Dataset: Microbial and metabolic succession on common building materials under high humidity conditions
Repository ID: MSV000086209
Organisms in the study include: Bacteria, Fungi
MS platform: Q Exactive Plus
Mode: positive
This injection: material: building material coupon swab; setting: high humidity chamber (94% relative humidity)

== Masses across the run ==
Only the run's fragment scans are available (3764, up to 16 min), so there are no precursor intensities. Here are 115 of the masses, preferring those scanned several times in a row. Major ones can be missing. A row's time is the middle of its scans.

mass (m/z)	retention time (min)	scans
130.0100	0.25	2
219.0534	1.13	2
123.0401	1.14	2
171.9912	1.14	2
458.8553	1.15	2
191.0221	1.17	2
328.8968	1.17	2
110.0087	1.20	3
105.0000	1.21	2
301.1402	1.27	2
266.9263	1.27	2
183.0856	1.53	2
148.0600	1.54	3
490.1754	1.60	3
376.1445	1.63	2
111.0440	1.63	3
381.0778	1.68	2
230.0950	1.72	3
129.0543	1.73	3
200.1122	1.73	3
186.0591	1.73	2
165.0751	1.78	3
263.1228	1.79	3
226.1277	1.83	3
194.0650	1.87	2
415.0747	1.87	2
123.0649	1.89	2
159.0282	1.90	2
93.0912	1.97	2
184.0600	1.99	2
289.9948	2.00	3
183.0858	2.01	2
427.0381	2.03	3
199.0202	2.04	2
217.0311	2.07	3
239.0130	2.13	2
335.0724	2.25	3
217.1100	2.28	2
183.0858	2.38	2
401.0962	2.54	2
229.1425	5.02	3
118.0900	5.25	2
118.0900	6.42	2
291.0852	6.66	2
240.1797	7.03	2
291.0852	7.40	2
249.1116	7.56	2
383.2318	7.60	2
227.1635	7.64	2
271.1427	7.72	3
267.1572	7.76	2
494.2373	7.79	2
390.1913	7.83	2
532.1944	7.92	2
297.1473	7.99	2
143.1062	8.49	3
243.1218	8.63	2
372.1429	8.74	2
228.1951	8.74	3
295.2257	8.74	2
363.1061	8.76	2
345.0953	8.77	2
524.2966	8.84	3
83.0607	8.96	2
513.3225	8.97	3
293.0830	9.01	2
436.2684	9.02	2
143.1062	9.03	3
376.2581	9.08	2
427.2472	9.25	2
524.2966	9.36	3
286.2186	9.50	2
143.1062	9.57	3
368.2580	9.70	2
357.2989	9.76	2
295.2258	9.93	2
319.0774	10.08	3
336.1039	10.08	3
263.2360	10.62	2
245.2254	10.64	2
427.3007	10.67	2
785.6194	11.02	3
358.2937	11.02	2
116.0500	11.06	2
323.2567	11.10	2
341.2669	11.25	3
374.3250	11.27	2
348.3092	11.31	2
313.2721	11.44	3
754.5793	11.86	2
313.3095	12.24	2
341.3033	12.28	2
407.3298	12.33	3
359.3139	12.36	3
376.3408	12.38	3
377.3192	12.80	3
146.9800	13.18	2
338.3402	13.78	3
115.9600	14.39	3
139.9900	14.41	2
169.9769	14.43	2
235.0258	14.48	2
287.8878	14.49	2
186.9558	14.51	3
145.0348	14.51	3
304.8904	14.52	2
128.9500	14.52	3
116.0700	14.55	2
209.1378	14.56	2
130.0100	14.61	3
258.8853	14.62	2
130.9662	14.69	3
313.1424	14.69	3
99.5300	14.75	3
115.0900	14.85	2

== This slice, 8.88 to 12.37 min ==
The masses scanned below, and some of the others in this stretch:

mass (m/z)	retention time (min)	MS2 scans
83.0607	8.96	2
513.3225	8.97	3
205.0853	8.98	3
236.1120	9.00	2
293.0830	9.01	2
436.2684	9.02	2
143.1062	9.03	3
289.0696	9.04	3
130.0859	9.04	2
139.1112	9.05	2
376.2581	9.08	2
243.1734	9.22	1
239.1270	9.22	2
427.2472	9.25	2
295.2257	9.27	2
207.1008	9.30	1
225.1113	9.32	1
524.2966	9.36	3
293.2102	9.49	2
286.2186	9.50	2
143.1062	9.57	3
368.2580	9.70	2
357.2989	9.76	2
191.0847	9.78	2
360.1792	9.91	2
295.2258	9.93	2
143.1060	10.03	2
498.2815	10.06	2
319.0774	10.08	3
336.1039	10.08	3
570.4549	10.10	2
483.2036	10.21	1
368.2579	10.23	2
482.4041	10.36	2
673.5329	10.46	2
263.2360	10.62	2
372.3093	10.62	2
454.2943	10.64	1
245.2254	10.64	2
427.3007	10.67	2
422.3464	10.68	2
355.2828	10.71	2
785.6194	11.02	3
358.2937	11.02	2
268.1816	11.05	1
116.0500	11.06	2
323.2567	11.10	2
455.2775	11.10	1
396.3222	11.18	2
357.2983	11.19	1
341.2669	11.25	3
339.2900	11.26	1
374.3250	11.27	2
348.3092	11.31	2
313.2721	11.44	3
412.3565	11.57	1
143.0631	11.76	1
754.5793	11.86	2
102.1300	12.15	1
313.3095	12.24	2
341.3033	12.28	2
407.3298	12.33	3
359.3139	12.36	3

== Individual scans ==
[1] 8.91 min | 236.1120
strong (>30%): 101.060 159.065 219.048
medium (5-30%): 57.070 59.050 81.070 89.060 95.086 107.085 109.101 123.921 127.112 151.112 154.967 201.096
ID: C9H18NO6+; most likely C9H14O6 as [M+NH4]+. No structure assigned. Confidence 0.94.
Peaks:
  57.070 C4H9+
  59.050 C3H7O+
  81.070 C6H9+
  89.060 C4H9O2+
  95.086 C7H11+
  101.060 C5H9O2+
  107.085 C8H11+
  109.101 C8H13+
  127.112 C8H15O+
  159.065 C7H11O4+ (loss of C2H7NO2)
Possible structures for C9H14O6 [M+NH4]+ (probability):
  1,1-diacetyloxypropan-2-yl acetate, CC(=O)OC(C)C(OC(C)=O)OC(C)=O 0.23
  triacetin, CC(=O)OCC(COC(C)=O)OC(C)=O 0.22
  none of these 0.55

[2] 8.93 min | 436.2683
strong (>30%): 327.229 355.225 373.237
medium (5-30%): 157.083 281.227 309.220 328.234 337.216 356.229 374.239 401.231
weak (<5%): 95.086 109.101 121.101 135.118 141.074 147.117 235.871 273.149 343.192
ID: C24H38NO6+; most likely C24H34O6 as [M+NH4]+. No structure assigned. Confidence 0.95.
Peaks:
  95.086 C7H11+
  109.101 C8H13+
  121.101 C9H13+
  281.227 C21H29+
  309.220 C22H29O+
  337.216 C23H29O2+
  355.225 C23H31O3+
  373.237 C23H33O4+ (loss of CH5NO2)
  401.231 C24H33O5+ (loss of H2O + NH3)
Possible structures for C24H34O6 [M+NH4]+ (probability):
  CC(C)C1=CC23CCC4C(C)(C(=O)O)CCCC4(C)C2CC1C(C(=O)O)C3C(=O)O 0.36
  CC(C)C1=CC23CCC4C(C)(C(=O)O)CCCC4(C)C2CC1C(OC=O)C3C(=O)O 0.06
  CC(C)C12C=C3C(CC4C(C)(C(=O)O)CCCC4(C)C3CC1)C(C(=O)O)C2C(=O)O 0.04
  none of these 0.54

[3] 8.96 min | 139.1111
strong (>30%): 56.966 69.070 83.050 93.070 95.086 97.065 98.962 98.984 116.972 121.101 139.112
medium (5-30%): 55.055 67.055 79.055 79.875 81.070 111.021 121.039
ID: The ion is C9H15O+. Confidence 1.00.
Peaks:
  55.055 C4H7+ (loss of C5H8O)
  67.055 C5H7+ (loss of C4H8O)
  69.070 C5H9+ (loss of C4H6O)
  79.055 C6H7+ (loss of C3H8O)
  81.070 C6H9+ (loss of C3H6O)
  83.050 C5H7O+ (loss of C4H8)
  93.070 C7H9+ (loss of C2H6O)
  95.086 C7H11+ (loss of C2H4O)
  97.065 C6H9O+ (loss of C3H6)
  121.101 C9H13+ (loss of H2O)
  139.112 C9H15O+ (precursor)
Possible structures for C9H14O [M+H]+ (probability):
  2,4-Nonadienal, CCCCC=CC=CC=O 0.14
  Isophorone, CC1=CC(=O)CC(C)(C)C1 0.10
  CC(C)C1C=CC(=O)CC1 0.04
  none of these 0.72

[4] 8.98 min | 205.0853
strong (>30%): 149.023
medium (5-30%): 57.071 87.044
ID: The ion is C12H13O3+. Confidence 1.00.
Peaks:
  57.071 C4H9+
  87.044 C4H7O2+
  149.023 C8H5O3+ (loss of C4H8)

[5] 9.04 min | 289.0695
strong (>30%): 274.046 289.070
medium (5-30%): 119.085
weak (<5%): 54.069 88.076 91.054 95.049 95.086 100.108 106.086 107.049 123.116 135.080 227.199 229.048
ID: C15H13O6+; most likely C15H12O6 as [M+H]+. No structure assigned. Confidence 0.98. Class: Benzopyrans.
Peaks:
  91.054 C7H7+
  95.049 C6H7O+
  107.049 C7H7O+
  229.048 C13H9O4+ (loss of C2H4O2)
  274.046 C14H10O6+•
  289.070 C15H13O6+ (precursor)

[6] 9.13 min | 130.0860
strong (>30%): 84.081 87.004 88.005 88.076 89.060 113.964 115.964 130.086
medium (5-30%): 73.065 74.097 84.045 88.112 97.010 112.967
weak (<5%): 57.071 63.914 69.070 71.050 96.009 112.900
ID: The ion is C6H12NO2+. Confidence 1.00. Class: Carboxylic acids and derivatives.
Peaks:
  57.071 C4H9+ (loss of C2H3NO2)
  73.065 C4H9O+ (loss of C2H3NO)
  74.097 C4H12N+ (loss of C2O2)
  84.045 C4H6NO+ (loss of C2H6O)
  84.081 C5H10N+ (loss of CH2O2)
  88.076 C4H10NO+ (loss of C2H2O)
  89.060 C4H9O2+ (loss of C2H3N)
  130.086 C6H12NO2+ (precursor)

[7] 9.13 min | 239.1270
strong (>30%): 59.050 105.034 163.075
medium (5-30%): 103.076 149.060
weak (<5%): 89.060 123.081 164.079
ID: C13H19O4+; most likely C13H18O4 as [M+H]+. No structure assigned. Confidence 0.99.
Peaks:
  59.050 C3H7O+
  103.076 C5H11O2+
  105.034 C7H5O+
  149.060 C9H9O2+ (loss of C4H10O2)
  163.075 C10H11O2+ (loss of C3H8O2)
Possible structures for C13H18O4 [M+H]+ (probability):
  2-[2-(2-methoxyethoxy)ethoxy]-1-phenylethanone, COCCOCCOCC(=O)c1ccccc1 0.14
  1-(2-hydroxypropoxy)propan-2-yl benzoate, CC(O)COCC(C)OC(=O)c1ccccc1 0.09
  none of these 0.77

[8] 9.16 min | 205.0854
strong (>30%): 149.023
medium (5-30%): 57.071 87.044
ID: The ion is C12H13O3+. Confidence 1.00.
Peaks:
  57.071 C4H9+
  87.044 C4H7O2+
  149.023 C8H5O3+ (loss of C4H8)

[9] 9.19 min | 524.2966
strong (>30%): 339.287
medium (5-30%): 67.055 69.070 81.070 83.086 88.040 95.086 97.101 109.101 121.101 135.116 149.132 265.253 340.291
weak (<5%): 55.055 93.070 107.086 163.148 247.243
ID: The ion is C24H47NO9P+. Confidence 1.00. Class: Glycerophospholipids.
Peaks:
  55.055 C4H7+
  67.055 C5H7+
  69.070 C5H9+
  81.070 C6H9+
  83.086 C6H11+
  88.040 C3H6NO2+
  93.070 C7H9+
  95.086 C7H11+
  97.101 C7H13+
  107.086 C8H11+
  109.101 C8H13+
  121.101 C9H13+
  135.116 C10H15+
  149.132 C11H17+
  163.148 C12H19+
  247.243 C18H31+
  265.253 C18H33O+
  339.287 C21H39O3+

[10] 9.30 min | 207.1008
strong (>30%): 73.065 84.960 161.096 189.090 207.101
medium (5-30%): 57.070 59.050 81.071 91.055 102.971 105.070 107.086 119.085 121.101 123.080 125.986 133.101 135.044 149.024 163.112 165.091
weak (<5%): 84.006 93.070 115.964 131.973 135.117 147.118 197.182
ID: C12H15O3+; most likely C12H14O3 as [M+H]+. No structure assigned. Confidence 0.82.
Peaks:
  57.070 C4H9+
  59.050 C3H7O+
  73.065 C4H9O+
  81.071 C6H9+
  91.055 C7H7+
  93.070 C7H9+
  105.070 C8H9+
  107.086 C8H11+
  119.085 C9H11+ (loss of C3H4O3)
  121.101 C9H13+ (loss of C3H2O3)
  123.080 C8H11O+ (loss of C4H4O2)
  133.101 C10H13+ (loss of C2H2O3)
  135.044 C8H7O2+ (loss of C4H8O)
  135.117 C10H15+ (loss of C2O3)
  149.024 C8H5O3+ (loss of C4H10)
  161.096 C11H13O+ (loss of CH2O2)
  163.112 C11H15O+ (loss of CO2)
  165.091 C10H13O2+ (loss of C2H2O)
  189.090 C12H13O2+ (loss of H2O)
  207.101 C12H15O3+ (precursor)

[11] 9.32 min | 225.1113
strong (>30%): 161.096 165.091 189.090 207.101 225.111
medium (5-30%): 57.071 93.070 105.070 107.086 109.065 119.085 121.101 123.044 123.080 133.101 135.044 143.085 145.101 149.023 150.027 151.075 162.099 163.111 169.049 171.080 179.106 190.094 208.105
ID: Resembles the [M+H]+ spectrum of Loliolide (CC1(C)CC(O)CC2(C)OC(=O)C=C12, m/z 197.1172); the precursor differs by +CO. That gives C12H16O4 ([M+H]+). Treat the relationship as a lead only.
Peaks:
  93.070 C7H9+
  105.070 C8H9+
  107.086 C8H11+
  109.065 C7H9O+
  119.085 C9H11+
  123.044 C7H7O2+
  123.080 C8H11O+
  133.101 C10H13+ (loss of C2H4O4)
  143.085 C11H11+
  151.075 C9H11O2+ (loss of C3H6O2)
  161.096 C11H13O+ (loss of CH2O2 + H2O)
  163.111 C11H15O+ (loss of CH2O3)
  165.091 C10H13O2+ (loss of C2H4O2)
  171.080 C12H11O+ (loss of 3 H2O)
  179.106 C11H15O2+ (loss of CH2O2)
  189.090 C12H13O2+ (loss of 2 H2O)
  207.101 C12H15O3+ (loss of H2O)
  225.111 C12H17O4+ (precursor)

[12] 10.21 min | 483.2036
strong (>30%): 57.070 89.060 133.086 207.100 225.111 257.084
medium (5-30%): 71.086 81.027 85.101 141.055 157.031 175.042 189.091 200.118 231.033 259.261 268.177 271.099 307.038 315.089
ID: Fragments with one fitting formula: 141.055 C7H9O3+, 89.060 C4H9O2+, 85.101 C6H13+, 71.086 C5H11+, 57.070 C4H9+. Often a marker: 89.060 (polyethylene glycol unit); isomers are possible.

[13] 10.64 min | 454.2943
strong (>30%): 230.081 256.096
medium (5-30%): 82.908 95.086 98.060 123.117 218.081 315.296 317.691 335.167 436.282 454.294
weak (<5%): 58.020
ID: C28H40NO4+; most likely C28H39NO4 as [M+H]+. No structure assigned. Confidence 0.80. Class: Prenol lipids.
Peaks:
  95.086 C7H11+
  98.060 C5H8NO+
  123.117 C9H15+
  218.081 C12H12NO3+
  230.081 C13H12NO3+
  256.096 C15H14NO3+
  436.282 C28H38NO3+ (loss of H2O)
  454.294 C28H40NO4+ (precursor)
Possible structures (probability):
  sambutoxin, CCC(C)CC(C)C=C(C)C1OC(c2c(O)c(-c3ccc(O)cc3)cn(C)c2=O)CCC1C as [M+H]+ 0.48
  4,6'-anhydrooxysporidinone, CCC(C)CC(C)C=C(C)C1OC(c2c3c(cn(C)c2=O)C2(O)CCC(=O)CC2O3)CCC1C as [M+H-H2O]+ 0.05
  none of these 0.47

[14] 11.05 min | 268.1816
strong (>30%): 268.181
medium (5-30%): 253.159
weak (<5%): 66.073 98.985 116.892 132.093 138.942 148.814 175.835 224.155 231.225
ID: Tentative formulas, best first: C17H22N3+, score 0.20.

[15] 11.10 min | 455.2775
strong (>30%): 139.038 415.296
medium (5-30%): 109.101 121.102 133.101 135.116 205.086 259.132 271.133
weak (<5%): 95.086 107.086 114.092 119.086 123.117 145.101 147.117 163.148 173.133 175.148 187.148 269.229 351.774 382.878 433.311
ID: Best ion formula, uncertain: C28H39O5+. Much of the strong signal is not assigned to this ion.

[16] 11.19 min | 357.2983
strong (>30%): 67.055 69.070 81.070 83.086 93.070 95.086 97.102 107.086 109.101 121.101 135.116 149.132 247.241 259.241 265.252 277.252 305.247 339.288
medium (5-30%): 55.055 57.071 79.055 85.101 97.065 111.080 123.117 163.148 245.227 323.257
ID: Lipid MG 18:1 (C21H40O4, [M+H]+); chains and positions are not fixed. Confidence 0.95.
Peaks:
  55.055 C4H7+
  57.071 C4H9+
  67.055 C5H7+
  69.070 C5H9+
  79.055 C6H7+
  81.070 C6H9+
  83.086 C6H11+
  85.101 C6H13+
  93.070 C7H9+
  95.086 C7H11+
  97.065 C6H9O+
  97.102 C7H13+
  107.086 C8H11+
  109.101 C8H13+
  111.080 C7H11O+
  121.101 C9H13+
  123.117 C9H15+
  135.116 C10H15+
  149.132 C11H17+
  163.148 C12H19+
  245.227 C18H29+
  247.241 C18H31+
  259.241 C19H31+
  265.252 C18H33O+ (loss of C3H8O3)
  277.252 C19H33O+
  305.247 C20H33O2+
  323.257 C20H35O3+
  339.288 C21H39O3+ (loss of H2O)

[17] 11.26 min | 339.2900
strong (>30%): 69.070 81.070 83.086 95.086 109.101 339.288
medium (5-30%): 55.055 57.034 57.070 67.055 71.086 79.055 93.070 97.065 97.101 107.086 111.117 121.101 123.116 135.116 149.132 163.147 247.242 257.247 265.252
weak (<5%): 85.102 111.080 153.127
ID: Comes out with scan 16, and together they fit one molecule, C21H40O4, as [M+H]+ there and [M+H-H2O]+ here. That would make the ion C21H39O3+.
Peaks:
  55.055 C4H7+
  57.034 C3H5O+
  57.070 C4H9+
  67.055 C5H7+
  69.070 C5H9+
  71.086 C5H11+
  79.055 C6H7+
  81.070 C6H9+
  83.086 C6H11+
  85.102 C6H13+
  93.070 C7H9+
  95.086 C7H11+
  97.065 C6H9O+
  97.101 C7H13+
  107.086 C8H11+
  109.101 C8H13+
  111.080 C7H11O+
  111.117 C8H15+
  121.101 C9H13+
  123.116 C9H15+
  135.116 C10H15+
  149.132 C11H17+
  153.127 C10H17O+
  163.147 C12H19+
  247.242 C18H31+ (loss of C3H8O3)
  257.247 C16H33O2+ (loss of C5H6O)
  265.252 C18H33O+ (loss of C3H6O2)
  339.288 C21H39O3+ (precursor)

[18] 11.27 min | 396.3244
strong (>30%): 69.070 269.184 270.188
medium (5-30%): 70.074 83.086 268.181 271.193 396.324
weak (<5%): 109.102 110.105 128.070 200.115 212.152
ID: Fragments with one fitting formula: 83.086 C6H11+, 69.070 C5H9+.

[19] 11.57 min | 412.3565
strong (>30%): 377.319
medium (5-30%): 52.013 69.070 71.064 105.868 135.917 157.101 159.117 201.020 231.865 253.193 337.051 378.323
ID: Best ion formula, uncertain: C28H46NO+. Confidence 0.71.
Peaks:
  69.070 C5H9+
  157.101 C12H13+
  159.117 C12H15+
  377.319 C28H41+ (loss of H2O + NH3)
Possible structures for C28H45NO [M+H]+ (probability):
  CC(C)C(C)C=CC(C)C1CCC2(N)C3=CC=C4CC(O)CCC4(C)C3CCC12C 0.10
  none of these 0.90

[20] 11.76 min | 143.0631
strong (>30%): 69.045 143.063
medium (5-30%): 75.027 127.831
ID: C6H11N2S+; most likely C6H10N2S as [M+H]+. No structure assigned. Confidence 0.93.
Peaks:
  69.045 C3H5N2+ (loss of C3H6S)
  75.027 C3H7S+ (loss of C3H4N2)
  143.063 C6H11N2S+ (precursor)

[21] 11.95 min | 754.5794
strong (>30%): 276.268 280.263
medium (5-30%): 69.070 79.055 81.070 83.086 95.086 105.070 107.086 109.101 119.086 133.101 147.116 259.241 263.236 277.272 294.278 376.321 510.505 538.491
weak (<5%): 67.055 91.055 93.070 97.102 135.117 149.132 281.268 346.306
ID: C43H80NO9+; most likely C43H79NO9 as [M+H]+. No structure assigned. Confidence 0.92.
Peaks:
  67.055 C5H7+
  69.070 C5H9+
  79.055 C6H7+
  81.070 C6H9+
  83.086 C6H11+
  93.070 C7H9+
  95.086 C7H11+
  97.102 C7H13+
  105.070 C8H9+
  107.086 C8H11+
  109.101 C8H13+
  119.086 C9H11+
  133.101 C10H13+
  135.117 C10H15+
  147.116 C11H15+
  259.241 C19H31+
  263.236 C18H31O+
  276.268 C19H34N+
  280.263 C18H34NO+
  294.278 C19H36NO+
  376.321 C24H42NO2+
  510.505 C36H64N+

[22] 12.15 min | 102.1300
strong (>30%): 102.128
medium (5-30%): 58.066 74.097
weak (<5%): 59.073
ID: C6H16N+; most likely C6H15N as [M+H]+. No structure assigned. Confidence 0.90. Class: Organonitrogen compounds.
Peaks:
  58.066 C3H8N+ (loss of C3H8)
  74.097 C4H12N+ (loss of C2H4)
  102.128 C6H16N+ (precursor)
Possible structures for C6H15N [M+H]+ (probability):
  Triethylamine, CCN(CC)CC 0.32
  hexylamine, CCCCCCN 0.23
  none of these 0.45

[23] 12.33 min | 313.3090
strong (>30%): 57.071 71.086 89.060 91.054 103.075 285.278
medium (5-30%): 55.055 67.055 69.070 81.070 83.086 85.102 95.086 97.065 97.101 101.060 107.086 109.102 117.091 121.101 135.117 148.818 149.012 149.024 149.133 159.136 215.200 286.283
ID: The ion is C20H41O2+. Confidence 1.00. Class: Fatty Acyls.
Peaks:
  55.055 C4H7+
  57.071 C4H9+
  67.055 C5H7+
  69.070 C5H9+
  71.086 C5H11+
  81.070 C6H9+
  83.086 C6H11+
  85.102 C6H13+
  95.086 C7H11+
  97.065 C6H9O+
  97.101 C7H13+
  101.060 C5H9O2+
  103.075 C5H11O2+
  107.086 C8H11+
  109.102 C8H13+
  117.091 C6H13O2+
  121.101 C9H13+
  135.117 C10H15+
  149.133 C11H17+
  215.200 C13H27O2+ (loss of C7H14)
  285.278 C18H37O2+ (loss of C2H4)

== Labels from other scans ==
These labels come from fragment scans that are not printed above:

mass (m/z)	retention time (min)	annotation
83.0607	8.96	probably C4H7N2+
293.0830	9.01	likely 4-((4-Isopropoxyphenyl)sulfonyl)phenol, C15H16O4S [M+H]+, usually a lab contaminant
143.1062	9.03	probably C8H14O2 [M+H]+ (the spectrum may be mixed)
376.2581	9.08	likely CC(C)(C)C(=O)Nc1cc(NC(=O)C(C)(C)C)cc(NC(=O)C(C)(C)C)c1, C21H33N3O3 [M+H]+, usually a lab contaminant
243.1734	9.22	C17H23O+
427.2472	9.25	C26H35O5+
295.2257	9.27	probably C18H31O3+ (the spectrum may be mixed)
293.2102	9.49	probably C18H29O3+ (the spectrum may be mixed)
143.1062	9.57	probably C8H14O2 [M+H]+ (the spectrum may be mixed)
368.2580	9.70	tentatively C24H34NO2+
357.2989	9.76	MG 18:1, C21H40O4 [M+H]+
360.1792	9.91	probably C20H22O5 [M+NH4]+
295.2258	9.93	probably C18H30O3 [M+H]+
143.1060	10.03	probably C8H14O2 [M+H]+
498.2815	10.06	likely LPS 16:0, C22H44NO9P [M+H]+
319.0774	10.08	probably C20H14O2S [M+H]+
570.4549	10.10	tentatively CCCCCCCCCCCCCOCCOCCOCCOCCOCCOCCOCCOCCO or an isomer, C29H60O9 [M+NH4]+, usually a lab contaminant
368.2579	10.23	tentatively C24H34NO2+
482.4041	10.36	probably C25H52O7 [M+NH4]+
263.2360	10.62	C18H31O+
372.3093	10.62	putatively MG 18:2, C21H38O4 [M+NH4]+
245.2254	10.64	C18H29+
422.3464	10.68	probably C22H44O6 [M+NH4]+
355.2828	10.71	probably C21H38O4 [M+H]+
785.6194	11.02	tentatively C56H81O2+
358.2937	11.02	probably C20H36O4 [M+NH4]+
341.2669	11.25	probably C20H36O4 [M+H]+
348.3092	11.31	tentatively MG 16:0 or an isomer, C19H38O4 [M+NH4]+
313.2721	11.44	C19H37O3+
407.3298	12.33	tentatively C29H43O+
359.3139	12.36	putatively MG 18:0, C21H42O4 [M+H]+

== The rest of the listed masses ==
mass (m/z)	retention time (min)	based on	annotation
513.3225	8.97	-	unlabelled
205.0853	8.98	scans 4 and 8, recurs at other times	C12H13O3+ (perhaps background, or a peak's tail)
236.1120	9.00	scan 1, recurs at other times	probably C9H14O6 [M+NH4]+ (perhaps background, or a peak's tail)
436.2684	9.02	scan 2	probably C24H34O6 [M+NH4]+
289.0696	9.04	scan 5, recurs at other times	probably C15H12O6 [M+H]+ (perhaps background, or a peak's tail)
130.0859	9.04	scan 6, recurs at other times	C6H12NO2+ (perhaps background, or a peak's tail)
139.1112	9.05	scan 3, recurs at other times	C9H15O+ (perhaps background, or a peak's tail)
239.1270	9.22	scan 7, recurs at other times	probably C13H18O4 [M+H]+ (perhaps background, or a peak's tail)
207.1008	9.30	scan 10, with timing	probably [M+H-H2O]+ of the molecule that gives 225.1113 (C12H16O4)
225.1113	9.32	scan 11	probably C12H16O4 [M+H]+
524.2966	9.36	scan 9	C24H47NO9P+
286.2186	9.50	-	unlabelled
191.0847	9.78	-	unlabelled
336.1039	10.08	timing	probably [M+NH4]+ of the molecule that gives 319.0774 (C20H14O2S)
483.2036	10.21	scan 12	unlabelled
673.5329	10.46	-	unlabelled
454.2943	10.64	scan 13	probably C28H39NO4 [M+H]+
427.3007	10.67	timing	probably [M+Na]+ of the molecule that gives 422.3464 (C22H44O6)
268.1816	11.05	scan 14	unlabelled
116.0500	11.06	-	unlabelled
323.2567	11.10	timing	probably [M+H-H2O]+ of the molecule that gives 358.2937 (C20H36O4)
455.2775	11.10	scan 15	tentatively C28H39O5+ (the spectrum may be mixed)
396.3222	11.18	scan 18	unlabelled
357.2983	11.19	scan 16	MG 18:1, C21H40O4 [M+H]+
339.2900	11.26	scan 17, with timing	probably [M+H-H2O]+ of the molecule that gives 357.2983 (MG 18:1)
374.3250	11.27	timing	probably [M+NH4]+ of the molecule that gives 357.2983 (MG 18:1)
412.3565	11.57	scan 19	tentatively C28H46NO+
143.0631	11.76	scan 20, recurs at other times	probably C6H10N2S [M+H]+ (perhaps background, or a peak's tail)
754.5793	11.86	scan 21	probably C43H79NO9 [M+H]+
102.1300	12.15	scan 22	probably C6H15N [M+H]+
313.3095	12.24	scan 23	C20H41O2+
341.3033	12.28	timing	probably [M+H-H2O]+ of the molecule that gives 359.3139 (putatively MG 18:0)

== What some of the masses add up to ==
- At 9.32 min, 2 masses probably come from one molecule, C12H16O4: 225.1113 [M+H]+ and 207.1008 [M+H-H2O]+.
- At 10.08 min, 2 masses probably come from one molecule, C20H14O2S: 319.0774 [M+H]+ and 336.1039 [M+NH4]+.
- At 10.68 min, 2 masses probably come from one molecule, C22H44O6: 422.3464 [M+NH4]+ and 427.3007 [M+Na]+.
- At 11.02 min, 2 masses probably come from one molecule, C20H36O4: 358.2937 [M+NH4]+ and 323.2567 [M+H-H2O]+.
- At 11.19 min, 3 masses probably come from one molecule, MG 18:1 (C21H40O4): 357.2983 [M+H]+, 374.3250 [M+NH4]+ and 339.2900 [M+H-H2O]+.
- At 12.36 min, 2 masses probably come from one molecule, putatively MG 18:0 (C21H42O4): 359.3139 [M+H]+ and 341.3033 [M+H-H2O]+.